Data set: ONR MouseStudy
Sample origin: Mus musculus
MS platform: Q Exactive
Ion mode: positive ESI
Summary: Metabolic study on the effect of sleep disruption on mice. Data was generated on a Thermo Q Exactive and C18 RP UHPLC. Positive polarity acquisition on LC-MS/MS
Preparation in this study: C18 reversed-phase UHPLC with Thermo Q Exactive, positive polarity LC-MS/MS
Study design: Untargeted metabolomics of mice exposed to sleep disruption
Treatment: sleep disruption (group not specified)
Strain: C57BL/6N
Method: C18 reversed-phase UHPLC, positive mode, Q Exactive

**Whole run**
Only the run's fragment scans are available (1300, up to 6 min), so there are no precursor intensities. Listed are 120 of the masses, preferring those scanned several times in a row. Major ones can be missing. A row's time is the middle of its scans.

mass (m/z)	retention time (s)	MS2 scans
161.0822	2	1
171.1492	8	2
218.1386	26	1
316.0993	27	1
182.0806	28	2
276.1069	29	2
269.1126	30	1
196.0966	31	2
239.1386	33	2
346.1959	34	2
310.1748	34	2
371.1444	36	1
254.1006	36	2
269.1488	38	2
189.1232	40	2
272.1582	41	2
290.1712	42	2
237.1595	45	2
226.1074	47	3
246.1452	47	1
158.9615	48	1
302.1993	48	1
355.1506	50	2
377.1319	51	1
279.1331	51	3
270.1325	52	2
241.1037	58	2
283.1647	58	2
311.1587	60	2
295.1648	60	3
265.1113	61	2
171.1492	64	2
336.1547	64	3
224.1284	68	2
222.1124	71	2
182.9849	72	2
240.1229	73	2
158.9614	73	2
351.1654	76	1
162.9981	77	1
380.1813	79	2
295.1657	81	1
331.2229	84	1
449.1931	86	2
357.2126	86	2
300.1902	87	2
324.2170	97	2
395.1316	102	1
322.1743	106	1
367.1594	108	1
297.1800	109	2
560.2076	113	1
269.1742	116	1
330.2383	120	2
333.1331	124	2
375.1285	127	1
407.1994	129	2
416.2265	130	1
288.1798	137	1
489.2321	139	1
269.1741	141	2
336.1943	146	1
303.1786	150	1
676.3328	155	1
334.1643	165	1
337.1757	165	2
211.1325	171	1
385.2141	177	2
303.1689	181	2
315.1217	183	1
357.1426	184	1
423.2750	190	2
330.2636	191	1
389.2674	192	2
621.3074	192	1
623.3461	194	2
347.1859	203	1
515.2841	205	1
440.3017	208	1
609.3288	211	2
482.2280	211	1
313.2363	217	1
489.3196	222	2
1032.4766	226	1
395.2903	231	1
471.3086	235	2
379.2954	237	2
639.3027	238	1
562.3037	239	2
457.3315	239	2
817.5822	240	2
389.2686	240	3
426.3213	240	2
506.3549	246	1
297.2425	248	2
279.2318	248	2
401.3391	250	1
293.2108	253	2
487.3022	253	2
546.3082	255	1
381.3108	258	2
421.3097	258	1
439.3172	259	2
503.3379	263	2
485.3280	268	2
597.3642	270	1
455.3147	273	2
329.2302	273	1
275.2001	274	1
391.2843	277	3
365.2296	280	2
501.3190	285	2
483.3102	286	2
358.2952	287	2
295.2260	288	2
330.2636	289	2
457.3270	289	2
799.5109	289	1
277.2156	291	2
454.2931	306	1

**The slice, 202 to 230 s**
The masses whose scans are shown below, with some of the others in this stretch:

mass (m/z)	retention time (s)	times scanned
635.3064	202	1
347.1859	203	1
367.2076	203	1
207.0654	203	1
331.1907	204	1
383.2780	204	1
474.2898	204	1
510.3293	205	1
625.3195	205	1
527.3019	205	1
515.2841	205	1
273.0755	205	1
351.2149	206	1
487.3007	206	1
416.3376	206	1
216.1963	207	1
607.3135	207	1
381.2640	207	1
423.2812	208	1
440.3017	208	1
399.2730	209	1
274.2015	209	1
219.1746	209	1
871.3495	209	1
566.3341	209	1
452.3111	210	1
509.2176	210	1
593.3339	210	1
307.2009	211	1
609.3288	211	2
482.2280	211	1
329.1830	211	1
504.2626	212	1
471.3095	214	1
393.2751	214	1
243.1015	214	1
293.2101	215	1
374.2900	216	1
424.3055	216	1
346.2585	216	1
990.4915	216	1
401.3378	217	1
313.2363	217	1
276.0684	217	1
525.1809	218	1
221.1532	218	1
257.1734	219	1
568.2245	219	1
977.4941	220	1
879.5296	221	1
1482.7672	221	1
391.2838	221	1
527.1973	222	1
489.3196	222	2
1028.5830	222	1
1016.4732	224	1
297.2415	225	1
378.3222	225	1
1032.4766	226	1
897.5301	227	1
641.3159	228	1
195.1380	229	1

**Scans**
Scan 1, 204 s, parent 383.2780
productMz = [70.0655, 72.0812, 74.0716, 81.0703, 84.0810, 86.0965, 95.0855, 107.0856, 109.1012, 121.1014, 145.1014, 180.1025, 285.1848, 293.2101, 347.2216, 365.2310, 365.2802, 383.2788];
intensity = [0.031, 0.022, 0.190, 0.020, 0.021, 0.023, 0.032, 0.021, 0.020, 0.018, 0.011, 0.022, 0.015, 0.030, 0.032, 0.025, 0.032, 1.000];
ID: By mass alone: 145.1014 C11H13+, 121.1014 C9H13+, 109.1012 C8H13+, 107.0856 C8H11+, 95.0855 C7H11+, 86.0965 C5H12N+, 84.0810 C5H10N+, 81.0703 C6H9+, 74.0716 C2H8N3+, 72.0812 C4H10N+, 70.0655 C4H8N+. Possible markers: 70.0655 (proline immonium). Formula: undetermined. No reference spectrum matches.

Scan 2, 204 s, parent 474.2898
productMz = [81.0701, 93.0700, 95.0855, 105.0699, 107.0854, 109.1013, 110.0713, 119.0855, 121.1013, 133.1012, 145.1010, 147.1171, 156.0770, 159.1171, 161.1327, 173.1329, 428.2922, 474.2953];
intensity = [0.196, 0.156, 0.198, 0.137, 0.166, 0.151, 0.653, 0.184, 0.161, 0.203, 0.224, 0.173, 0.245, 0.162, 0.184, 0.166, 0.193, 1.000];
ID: By mass alone: 173.1329 C13H17+, 161.1327 C12H17+, 159.1171 C12H15+, 147.1171 C11H15+, 145.1010 C11H13+, 133.1012 C10H13+, 121.1013 C9H13+, 119.0855 C9H11+, 109.1013 C8H13+, 107.0854 C8H11+, 105.0699 C8H9+, 95.0855 C7H11+, 93.0700 C7H9+, 81.0701 C6H9+. Formula: undetermined. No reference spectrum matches.

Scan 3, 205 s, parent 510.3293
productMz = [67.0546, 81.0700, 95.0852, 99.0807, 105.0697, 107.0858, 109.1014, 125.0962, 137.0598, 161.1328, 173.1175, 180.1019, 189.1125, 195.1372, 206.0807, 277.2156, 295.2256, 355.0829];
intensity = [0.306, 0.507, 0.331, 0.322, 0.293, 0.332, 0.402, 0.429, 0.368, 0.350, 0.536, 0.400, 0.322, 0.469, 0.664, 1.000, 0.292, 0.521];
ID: Composition C24H48NO10+; not identified further. Estimated probability 0.90.
Fragment ions:
277.2156 = C18H29O2+
206.0807 = C11H12NO3+
195.1372 = C12H19O2+
189.1125 = C9H17O4+
180.1019 = C10H14NO2+
173.1175 = C9H17O3+
161.1328 = C12H17+
137.0598 = C8H9O2+
125.0962 = C8H13O+
109.1014 = C8H13+
107.0858 = C8H11+
105.0697 = C8H9+
99.0807 = C6H11O+
95.0852 = C7H11+
81.0700 = C6H9+
67.0546 = C5H7+

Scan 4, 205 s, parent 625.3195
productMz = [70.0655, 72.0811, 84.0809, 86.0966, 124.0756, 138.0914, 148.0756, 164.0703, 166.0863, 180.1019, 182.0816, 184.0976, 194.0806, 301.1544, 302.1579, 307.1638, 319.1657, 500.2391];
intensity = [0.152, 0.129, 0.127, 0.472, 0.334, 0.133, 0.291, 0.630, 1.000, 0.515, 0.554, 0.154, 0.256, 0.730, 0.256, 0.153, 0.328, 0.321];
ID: Ion C33H45N4O8+, likely [M+H]+ of C33H44N4O8; structure open. Estimated probability 0.71.
Fragment ions:
500.2391 = C26H34N3O7+
319.1657 = C17H23N2O4+
307.1638 = C16H23N2O4+
301.1544 = C17H21N2O3+
194.0806 = C10H12NO3+
184.0976 = C9H14NO3+
182.0816 = C9H12NO3+
180.1019 = C10H14NO2+
166.0863 = C9H12NO2+
164.0703 = C9H10NO2+
148.0756 = C9H10NO+
138.0914 = C8H12NO+
124.0756 = C7H10NO+
86.0966 = C5H12N+
84.0809 = C5H10N+
72.0811 = C4H10N+
70.0655 = C4H8N+

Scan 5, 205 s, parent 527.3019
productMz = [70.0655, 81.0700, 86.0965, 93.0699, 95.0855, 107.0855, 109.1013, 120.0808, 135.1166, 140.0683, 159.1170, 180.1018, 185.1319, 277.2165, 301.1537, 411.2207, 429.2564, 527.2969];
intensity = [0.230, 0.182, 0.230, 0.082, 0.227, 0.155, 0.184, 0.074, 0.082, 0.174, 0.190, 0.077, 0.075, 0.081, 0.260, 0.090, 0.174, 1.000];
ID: By mass alone: 159.1170 C12H15+, 135.1166 C10H15+, 120.0808 C8H10N+, 109.1013 C8H13+, 107.0855 C8H11+, 95.0855 C7H11+, 93.0699 C7H9+, 86.0965 C5H12N+, 81.0700 C6H9+, 70.0655 C4H8N+. Possible markers: 120.0808 (phenylalanine immonium), 86.0965 (leucine or isoleucine immonium), 70.0655 (proline immonium). Formula: undetermined. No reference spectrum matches.

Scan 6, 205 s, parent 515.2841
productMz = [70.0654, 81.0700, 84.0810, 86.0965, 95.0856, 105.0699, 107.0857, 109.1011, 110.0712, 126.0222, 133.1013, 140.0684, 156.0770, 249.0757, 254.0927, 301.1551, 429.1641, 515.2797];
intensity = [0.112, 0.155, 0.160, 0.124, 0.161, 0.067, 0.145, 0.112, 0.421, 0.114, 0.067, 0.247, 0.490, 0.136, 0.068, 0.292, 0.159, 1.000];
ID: By mass alone: 133.1013 C10H13+, 109.1011 C8H13+, 107.0857 C8H11+, 105.0699 C8H9+, 95.0856 C7H11+, 86.0965 C5H12N+, 84.0810 C5H10N+, 81.0700 C6H9+, 70.0654 C4H8N+. Possible markers: 86.0965 (leucine or isoleucine immonium), 84.0810 (lysine or pipecolate immonium), 70.0654 (proline immonium). Formula: undetermined. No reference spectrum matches.

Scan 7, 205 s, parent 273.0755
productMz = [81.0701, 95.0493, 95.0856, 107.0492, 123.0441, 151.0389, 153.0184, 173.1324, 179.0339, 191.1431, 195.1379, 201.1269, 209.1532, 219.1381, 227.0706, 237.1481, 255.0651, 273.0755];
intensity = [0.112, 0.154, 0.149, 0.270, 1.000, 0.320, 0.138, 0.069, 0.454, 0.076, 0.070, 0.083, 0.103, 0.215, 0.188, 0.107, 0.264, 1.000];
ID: Tentatively BIDD:ER0071, O=C1c2c(O)cc(O)cc2OCC1c1ccc(O)cc1 or a related isomer (C15H12O5, [M+H]+). Estimated probability 0.51.
Chance of each structure for C15H12O5 [M+H]+:
BIDD:ER0071, O=C1c2c(O)cc(O)cc2OCC1c1ccc(O)cc1: 34%
6-Hydroxydihydrodaidzein, O=C1c2cc(O)c(O)cc2OCC1c1ccc(O)cc1: 19%
6,7-dihydroxy-3-(4-hydroxyphenyl)-3,4-dihydrochromen-2-one, O=C1Oc2cc(O)c(O)cc2CC1c1ccc(O)cc1: 9%
7,8-dihydroxy-3-(4-hydroxyphenyl)-3,4-dihydrochromen-2-one, O=C1Oc2c(ccc(O)c2O)CC1c1ccc(O)cc1: 7%
8-Hydroxydihydrodaidzein, O=C1c2ccc(O)c(O)c2OCC1c1ccc(O)cc1: 7%
something else: 24%
Fragment ions:
273.0755 = C15H13O5+ (precursor)
255.0651 = C15H11O4+ (H2O lost)
227.0706 = C14H11O3+ (CH2O2 lost)
179.0339 = C9H7O4+ (C6H6O lost)
153.0184 = C7H5O4+
151.0389 = C8H7O3+
123.0441 = C7H7O2+
107.0492 = C7H7O+
95.0493 = C6H7O+

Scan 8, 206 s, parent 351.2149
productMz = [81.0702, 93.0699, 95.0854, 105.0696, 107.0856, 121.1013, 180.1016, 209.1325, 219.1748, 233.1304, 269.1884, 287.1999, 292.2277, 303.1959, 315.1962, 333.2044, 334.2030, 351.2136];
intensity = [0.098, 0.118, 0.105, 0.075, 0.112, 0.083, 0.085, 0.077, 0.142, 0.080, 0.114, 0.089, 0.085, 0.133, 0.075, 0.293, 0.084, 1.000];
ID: Mass differences fit H2O to 333.2044, CH2O2 + H2O to 287.1999. By mass alone: 121.1013 C9H13+, 107.0856 C8H11+, 105.0696 C8H9+, 95.0854 C7H11+, 93.0699 C7H9+, 81.0702 C6H9+. Formula: undetermined. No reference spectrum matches.

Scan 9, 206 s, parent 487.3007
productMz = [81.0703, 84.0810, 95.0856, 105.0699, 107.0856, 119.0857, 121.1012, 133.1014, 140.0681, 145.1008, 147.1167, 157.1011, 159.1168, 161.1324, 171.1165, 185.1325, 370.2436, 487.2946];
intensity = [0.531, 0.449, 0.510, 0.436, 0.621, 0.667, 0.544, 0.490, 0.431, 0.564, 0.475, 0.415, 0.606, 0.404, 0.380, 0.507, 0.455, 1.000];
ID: By mass alone: 171.1165 C13H15+, 161.1324 C12H17+, 159.1168 C12H15+, 157.1011 C12H13+, 147.1167 C11H15+, 145.1008 C11H13+, 133.1014 C10H13+, 121.1012 C9H13+, 119.0857 C9H11+, 107.0856 C8H11+, 105.0699 C8H9+, 95.0856 C7H11+, 84.0810 C5H10N+, 81.0703 C6H9+. Possible markers: 84.0810 (lysine or pipecolate immonium). Ranked ion formulas (unconfirmed): C24H43N2O8+ 0.19. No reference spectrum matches.

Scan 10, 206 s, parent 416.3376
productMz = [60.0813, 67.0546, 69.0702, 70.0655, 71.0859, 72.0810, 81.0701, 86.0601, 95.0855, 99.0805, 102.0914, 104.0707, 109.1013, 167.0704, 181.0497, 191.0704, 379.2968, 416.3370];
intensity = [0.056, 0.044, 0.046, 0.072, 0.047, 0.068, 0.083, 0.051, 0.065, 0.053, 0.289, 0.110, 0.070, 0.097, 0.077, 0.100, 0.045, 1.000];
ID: Best ion formula, uncertain: C23H46NO5+. This spectrum alone may not be enough to confirm it. Estimated probability 0.57.
Fragment ions:
416.3370 = C23H46NO5+ (precursor)
167.0704 = C9H11O3+
109.1013 = C8H13+
99.0805 = C6H11O+
95.0855 = C7H11+
81.0701 = C6H9+
71.0859 = C5H11+
69.0702 = C5H9+
67.0546 = C5H7+

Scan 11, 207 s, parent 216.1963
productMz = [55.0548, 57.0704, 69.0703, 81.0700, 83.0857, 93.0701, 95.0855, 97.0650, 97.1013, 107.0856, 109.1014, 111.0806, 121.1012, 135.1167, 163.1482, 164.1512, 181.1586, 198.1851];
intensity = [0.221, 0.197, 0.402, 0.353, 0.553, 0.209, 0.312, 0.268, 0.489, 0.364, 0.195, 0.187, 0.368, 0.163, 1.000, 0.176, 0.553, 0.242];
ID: Composition C12H26NO2+; not identified further. Estimated probability 1.00. Likely class: Fatty Acyls.
Fragment ions:
198.1851 = C12H24NO+ (H2O lost)
181.1586 = C12H21O+ (H2O + NH3 lost)
163.1482 = C12H19+ (2 H2O + NH3 lost)
135.1167 = C10H15+
121.1012 = C9H13+
111.0806 = C7H11O+
109.1014 = C8H13+
107.0856 = C8H11+
97.1013 = C7H13+
97.0650 = C6H9O+
95.0855 = C7H11+
93.0701 = C7H9+
83.0857 = C6H11+
81.0700 = C6H9+
69.0703 = C5H9+
57.0704 = C4H9+
55.0548 = C4H7+

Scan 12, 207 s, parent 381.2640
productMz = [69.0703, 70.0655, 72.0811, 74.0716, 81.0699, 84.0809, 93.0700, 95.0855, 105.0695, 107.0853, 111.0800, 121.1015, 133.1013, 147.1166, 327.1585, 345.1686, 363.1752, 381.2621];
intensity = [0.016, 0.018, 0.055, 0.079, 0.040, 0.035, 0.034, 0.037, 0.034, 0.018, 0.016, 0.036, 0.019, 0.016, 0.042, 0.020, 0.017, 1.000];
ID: By mass alone: 147.1166 C11H15+, 133.1013 C10H13+, 121.1015 C9H13+, 107.0853 C8H11+, 105.0695 C8H9+, 95.0855 C7H11+, 93.0700 C7H9+, 84.0809 C5H10N+, 81.0699 C6H9+, 74.0716 C2H8N3+, 72.0811 C4H10N+, 70.0655 C4H8N+, 69.0703 C5H9+. Possible markers: 84.0809 (lysine or pipecolate immonium), 70.0655 (proline immonium). Formula: undetermined. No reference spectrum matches.

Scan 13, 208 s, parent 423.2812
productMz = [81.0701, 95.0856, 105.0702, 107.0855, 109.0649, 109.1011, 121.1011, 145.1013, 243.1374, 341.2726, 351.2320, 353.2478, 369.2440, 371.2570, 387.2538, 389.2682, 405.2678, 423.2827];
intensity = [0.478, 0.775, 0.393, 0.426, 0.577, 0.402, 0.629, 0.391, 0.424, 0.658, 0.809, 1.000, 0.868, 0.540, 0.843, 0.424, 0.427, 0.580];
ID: By mass alone: 145.1013 C11H13+, 121.1011 C9H13+, 109.1011 C8H13+, 107.0855 C8H11+, 105.0702 C8H9+, 95.0856 C7H11+, 81.0701 C6H9+. Formula: undetermined. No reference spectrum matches.

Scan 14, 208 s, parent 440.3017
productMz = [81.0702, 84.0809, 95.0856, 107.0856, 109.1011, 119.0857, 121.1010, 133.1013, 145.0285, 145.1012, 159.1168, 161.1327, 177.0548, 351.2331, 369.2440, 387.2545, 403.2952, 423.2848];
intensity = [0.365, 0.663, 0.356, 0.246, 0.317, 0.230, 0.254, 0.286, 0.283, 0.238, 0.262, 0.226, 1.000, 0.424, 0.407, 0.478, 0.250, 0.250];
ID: Best ion formula, uncertain: C24H42NO6+. Estimated probability 0.90. Likely class: Steroids and steroid derivatives. A better scan would help confirm this.
Fragment ions:
387.2545 = C24H35O4+ (2 H2O + NH3 lost)
369.2440 = C24H33O3+
351.2331 = C24H31O2+
177.0548 = C10H9O3+
161.1327 = C12H17+
159.1168 = C12H15+
145.1012 = C11H13+
145.0285 = C9H5O2+
133.1013 = C10H13+
121.1010 = C9H13+
119.0857 = C9H11+
109.1011 = C8H13+
107.0856 = C8H11+
95.0856 = C7H11+
81.0702 = C6H9+

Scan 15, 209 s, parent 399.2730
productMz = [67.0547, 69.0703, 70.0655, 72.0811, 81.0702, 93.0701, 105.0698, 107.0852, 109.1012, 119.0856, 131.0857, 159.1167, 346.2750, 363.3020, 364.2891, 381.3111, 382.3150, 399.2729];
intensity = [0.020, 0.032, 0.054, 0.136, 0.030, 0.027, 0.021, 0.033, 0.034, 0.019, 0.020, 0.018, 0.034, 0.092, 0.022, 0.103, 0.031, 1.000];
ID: By mass alone: 159.1167 C12H15+, 131.0857 C10H11+, 119.0856 C9H11+, 109.1012 C8H13+, 107.0852 C8H11+, 105.0698 C8H9+, 93.0701 C7H9+, 81.0702 C6H9+, 72.0811 C4H10N+, 70.0655 C4H8N+, 69.0703 C5H9+, 67.0547 C5H7+. Possible markers: 70.0655 (proline immonium). Formula: undetermined. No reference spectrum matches.

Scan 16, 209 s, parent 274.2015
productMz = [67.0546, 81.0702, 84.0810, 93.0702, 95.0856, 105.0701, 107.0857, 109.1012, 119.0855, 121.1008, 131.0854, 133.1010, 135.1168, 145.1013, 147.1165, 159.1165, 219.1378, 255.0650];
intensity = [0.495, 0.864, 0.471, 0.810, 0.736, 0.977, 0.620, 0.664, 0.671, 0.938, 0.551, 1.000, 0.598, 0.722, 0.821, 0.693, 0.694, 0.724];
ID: Best ion formula, uncertain: C14H28NO4+. Estimated probability 0.78.
Fragment ions:
159.1165 = C12H15+
147.1165 = C11H15+
145.1013 = C11H13+
135.1168 = C10H15+
133.1010 = C10H13+
131.0854 = C10H11+
121.1008 = C9H13+
119.0855 = C9H11+
109.1012 = C8H13+
107.0857 = C8H11+
105.0701 = C8H9+
95.0856 = C7H11+
93.0702 = C7H9+
81.0702 = C6H9+
67.0546 = C5H7+

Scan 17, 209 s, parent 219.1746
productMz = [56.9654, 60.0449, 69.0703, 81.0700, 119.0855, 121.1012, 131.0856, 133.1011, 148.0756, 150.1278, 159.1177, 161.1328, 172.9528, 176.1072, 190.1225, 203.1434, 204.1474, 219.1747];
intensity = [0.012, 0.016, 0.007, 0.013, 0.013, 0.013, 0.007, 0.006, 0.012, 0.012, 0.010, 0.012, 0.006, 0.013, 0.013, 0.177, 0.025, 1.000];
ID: Ion C15H23O+, likely [M+H]+ of C15H22O; structure open. Estimated probability 0.89.
Chance of each structure for C15H22O [M+H]+:
3,5-Di-tert-butylbenzaldehyde, CC(C)(C)c1cc(C=O)cc(C(C)(C)C)c1: 26%
something else: 74%
Fragment ions:
219.1747 = C15H23O+ (precursor)
203.1434 = C14H19O+ (CH4 lost)
161.1328 = C12H17+ (C3H6O lost)
159.1177 = C12H15+ (C3H8O lost)
121.1012 = C9H13+ (C6H10O lost)
119.0855 = C9H11+
81.0700 = C6H9+

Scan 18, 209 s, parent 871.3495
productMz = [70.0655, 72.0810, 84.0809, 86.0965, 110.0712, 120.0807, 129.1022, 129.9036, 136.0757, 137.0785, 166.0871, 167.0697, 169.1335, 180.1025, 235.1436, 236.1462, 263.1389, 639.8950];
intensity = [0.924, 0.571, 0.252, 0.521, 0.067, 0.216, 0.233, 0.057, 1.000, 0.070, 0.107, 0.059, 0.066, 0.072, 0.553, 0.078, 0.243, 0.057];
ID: By mass alone: 166.0871 C9H12NO2+, 120.0807 C8H10N+, 86.0965 C5H12N+, 84.0809 C5H10N+, 72.0810 C4H10N+, 70.0655 C4H8N+. Possible markers: 120.0807 (phenylalanine immonium), 86.0965 (leucine or isoleucine immonium), 84.0809 (lysine or pipecolate immonium). Formula: undetermined. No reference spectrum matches.

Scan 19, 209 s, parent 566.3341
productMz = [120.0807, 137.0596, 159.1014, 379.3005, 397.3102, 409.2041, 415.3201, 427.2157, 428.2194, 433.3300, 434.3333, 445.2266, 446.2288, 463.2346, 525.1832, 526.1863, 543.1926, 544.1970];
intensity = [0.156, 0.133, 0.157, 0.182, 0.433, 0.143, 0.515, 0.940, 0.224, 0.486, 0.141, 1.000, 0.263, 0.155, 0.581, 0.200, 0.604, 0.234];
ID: Composition C27H52NO9S+; not identified further. A better scan would help confirm this. Much of the strong signal is not assigned to this ion.

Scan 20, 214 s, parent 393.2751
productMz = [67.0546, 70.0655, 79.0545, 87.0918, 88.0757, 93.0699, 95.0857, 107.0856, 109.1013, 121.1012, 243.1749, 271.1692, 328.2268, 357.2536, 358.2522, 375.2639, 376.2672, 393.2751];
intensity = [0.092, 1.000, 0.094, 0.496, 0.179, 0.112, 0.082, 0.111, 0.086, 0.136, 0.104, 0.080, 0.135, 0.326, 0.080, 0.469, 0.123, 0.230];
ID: Composition C22H37N2O4+; not identified further. Estimated probability 0.98.
Fragment ions:
393.2751 = C22H37N2O4+ (precursor)
375.2639 = C22H35N2O3+ (H2O lost)
357.2536 = C22H33N2O2+ (2 H2O lost)
328.2268 = C21H30NO2+
243.1749 = C17H23O+
121.1012 = C9H13+
109.1013 = C8H13+
107.0856 = C8H11+
95.0857 = C7H11+
93.0699 = C7H9+
88.0757 = C4H10NO+
87.0918 = C4H11N2+
79.0545 = C6H7+
70.0655 = C4H8N+
67.0546 = C5H7+

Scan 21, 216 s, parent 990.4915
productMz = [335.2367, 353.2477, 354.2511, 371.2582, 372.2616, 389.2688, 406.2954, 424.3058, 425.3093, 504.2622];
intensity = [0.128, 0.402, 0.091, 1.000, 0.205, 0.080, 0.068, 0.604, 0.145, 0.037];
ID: Composition C48H80NO16S2+; not identified further. Estimated probability 0.97. Likely class: Steroids and steroid derivatives. Another ion of the same compound would help confirm this.
Fragment ions:
406.2954 = C24H40NO4+
389.2688 = C24H37O4+
371.2582 = C24H35O3+
353.2477 = C24H33O2+
335.2367 = C24H31O+

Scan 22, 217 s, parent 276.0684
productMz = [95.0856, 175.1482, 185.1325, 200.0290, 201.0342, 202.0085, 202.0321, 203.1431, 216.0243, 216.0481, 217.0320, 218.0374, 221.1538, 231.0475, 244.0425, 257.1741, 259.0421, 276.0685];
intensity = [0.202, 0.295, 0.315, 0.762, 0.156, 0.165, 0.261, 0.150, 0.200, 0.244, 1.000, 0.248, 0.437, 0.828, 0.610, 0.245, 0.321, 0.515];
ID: Composition C14H14NO3S+; not identified further. Estimated probability 0.90.
Fragment ions:
276.0685 = C14H14NO3S+ (precursor)
259.0421 = C14H11O3S+ (NH3 lost)
244.0425 = C13H10NO2S+ (CH4O lost)
231.0475 = C13H11O2S+ (CH3NO lost)
217.0320 = C12H9O2S+ (C2H5NO lost)
216.0481 = C12H10NOS+ (C2H4O2 lost)
216.0243 = C12H8O2S+•
202.0321 = C11H8NOS+ (C3H6O2 lost)
202.0085 = C11H6O2S+•
200.0290 = C12H8OS+•

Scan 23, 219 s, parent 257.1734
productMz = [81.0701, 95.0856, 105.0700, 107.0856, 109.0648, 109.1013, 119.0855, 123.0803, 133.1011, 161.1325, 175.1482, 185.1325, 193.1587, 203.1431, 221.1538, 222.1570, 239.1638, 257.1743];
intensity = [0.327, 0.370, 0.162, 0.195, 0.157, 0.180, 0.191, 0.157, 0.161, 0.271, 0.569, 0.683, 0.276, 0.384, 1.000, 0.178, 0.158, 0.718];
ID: Composition C14H25O4+; not identified further. Estimated probability 1.00.
Fragment ions:
257.1743 = C14H25O4+ (precursor)
239.1638 = C14H23O3+ (H2O lost)
221.1538 = C14H21O2+ (2 H2O lost)
203.1431 = C14H19O+ (3 H2O lost)
193.1587 = C13H21O+ (CH2O2 + H2O lost)
185.1325 = C14H17+
175.1482 = C13H19+
161.1325 = C12H17+
133.1011 = C10H13+
123.0803 = C8H11O+
119.0855 = C9H11+
109.1013 = C8H13+
109.0648 = C7H9O+
107.0856 = C8H11+
105.0700 = C8H9+
95.0856 = C7H11+
81.0701 = C6H9+

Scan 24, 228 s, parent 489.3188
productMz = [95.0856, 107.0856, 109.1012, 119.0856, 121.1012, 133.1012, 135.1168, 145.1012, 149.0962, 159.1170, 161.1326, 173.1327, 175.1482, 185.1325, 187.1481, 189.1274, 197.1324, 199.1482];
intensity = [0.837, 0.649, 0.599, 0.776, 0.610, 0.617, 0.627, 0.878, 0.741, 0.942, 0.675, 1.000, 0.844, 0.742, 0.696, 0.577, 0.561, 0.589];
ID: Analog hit: a known compound | CC1CCC2(C(=O)O)CCC3(C)C(=CCC4C5(C)C(O)C(O)C(O)C(C)(C)C5CCC43C)C2C1(C)O | [M+H]+ | delta -16.0313 | -CH4. That gives C29H44O6 ([M+H]+). The scaffold is a hypothesis.
Fragment ions:
199.1482 = C15H19+
197.1324 = C15H17+
189.1274 = C13H17O+
187.1481 = C14H19+
185.1325 = C14H17+
175.1482 = C13H19+
173.1327 = C13H17+
161.1326 = C12H17+
159.1170 = C12H15+
145.1012 = C11H13+
135.1168 = C10H15+
133.1012 = C10H13+
121.1012 = C9H13+
119.0856 = C9H11+
107.0856 = C8H11+
95.0856 = C7H11+

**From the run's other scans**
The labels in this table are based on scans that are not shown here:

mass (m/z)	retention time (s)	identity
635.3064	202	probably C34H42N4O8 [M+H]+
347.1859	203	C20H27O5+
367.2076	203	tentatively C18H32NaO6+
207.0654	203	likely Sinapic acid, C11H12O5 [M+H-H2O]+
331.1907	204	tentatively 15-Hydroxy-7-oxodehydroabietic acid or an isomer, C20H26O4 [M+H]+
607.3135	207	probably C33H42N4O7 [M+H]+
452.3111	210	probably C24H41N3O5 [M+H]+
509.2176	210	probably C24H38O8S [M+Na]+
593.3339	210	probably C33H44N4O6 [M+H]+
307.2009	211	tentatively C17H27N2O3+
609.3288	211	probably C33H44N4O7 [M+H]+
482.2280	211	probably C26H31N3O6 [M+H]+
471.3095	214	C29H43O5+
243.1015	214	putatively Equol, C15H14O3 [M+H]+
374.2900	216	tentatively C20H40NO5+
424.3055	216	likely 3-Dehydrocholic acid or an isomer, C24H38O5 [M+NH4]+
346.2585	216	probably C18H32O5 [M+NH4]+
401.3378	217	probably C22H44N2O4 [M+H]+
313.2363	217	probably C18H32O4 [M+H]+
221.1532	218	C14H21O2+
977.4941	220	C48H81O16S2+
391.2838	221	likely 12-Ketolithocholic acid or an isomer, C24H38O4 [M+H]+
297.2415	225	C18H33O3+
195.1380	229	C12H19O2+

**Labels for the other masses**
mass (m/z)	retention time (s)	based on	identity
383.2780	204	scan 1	not assigned
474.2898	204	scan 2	not assigned
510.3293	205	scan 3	C24H48NO10+
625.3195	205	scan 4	probably C33H44N4O8 [M+H]+
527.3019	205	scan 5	not assigned
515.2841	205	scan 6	not assigned
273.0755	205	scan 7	tentatively BIDD:ER0071 or an isomer, C15H12O5 [M+H]+
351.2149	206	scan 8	not assigned
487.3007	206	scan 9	not assigned
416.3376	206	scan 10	tentatively C23H46NO5+
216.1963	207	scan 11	C12H26NO2+
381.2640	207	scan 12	not assigned
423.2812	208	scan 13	not assigned
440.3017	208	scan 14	tentatively C24H42NO6+
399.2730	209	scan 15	not assigned
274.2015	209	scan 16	tentatively C14H28NO4+
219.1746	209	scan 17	probably C15H22O [M+H]+
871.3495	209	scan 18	not assigned
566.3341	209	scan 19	probably C27H52NO9S+ (the spectrum may be mixed)
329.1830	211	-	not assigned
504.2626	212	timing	probably [M+NH4]+ of the molecule that gives 509.2176 (C24H38O8S)
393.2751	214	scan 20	C22H37N2O4+
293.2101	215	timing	probably [M+H-2H2O]+ of the molecule that gives 346.2585 (C18H32O5)
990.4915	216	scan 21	probably C48H80NO16S2+
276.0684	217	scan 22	C14H14NO3S+
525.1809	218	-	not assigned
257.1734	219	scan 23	C14H25O4+
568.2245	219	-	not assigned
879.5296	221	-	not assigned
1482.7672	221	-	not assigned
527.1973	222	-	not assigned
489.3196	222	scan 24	probably C29H44O6 [M+H]+
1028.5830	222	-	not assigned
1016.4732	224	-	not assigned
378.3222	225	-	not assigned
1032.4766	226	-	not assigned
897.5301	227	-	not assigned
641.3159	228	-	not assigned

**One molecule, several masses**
- At 210 s, 2 masses probably come from one molecule, C24H38O8S: 509.2176 [M+Na]+ and 504.2626 [M+NH4]+.
- At 216 s, 2 masses probably come from one molecule, C18H32O5: 346.2585 [M+NH4]+ and 293.2101 [M+H-2H2O]+.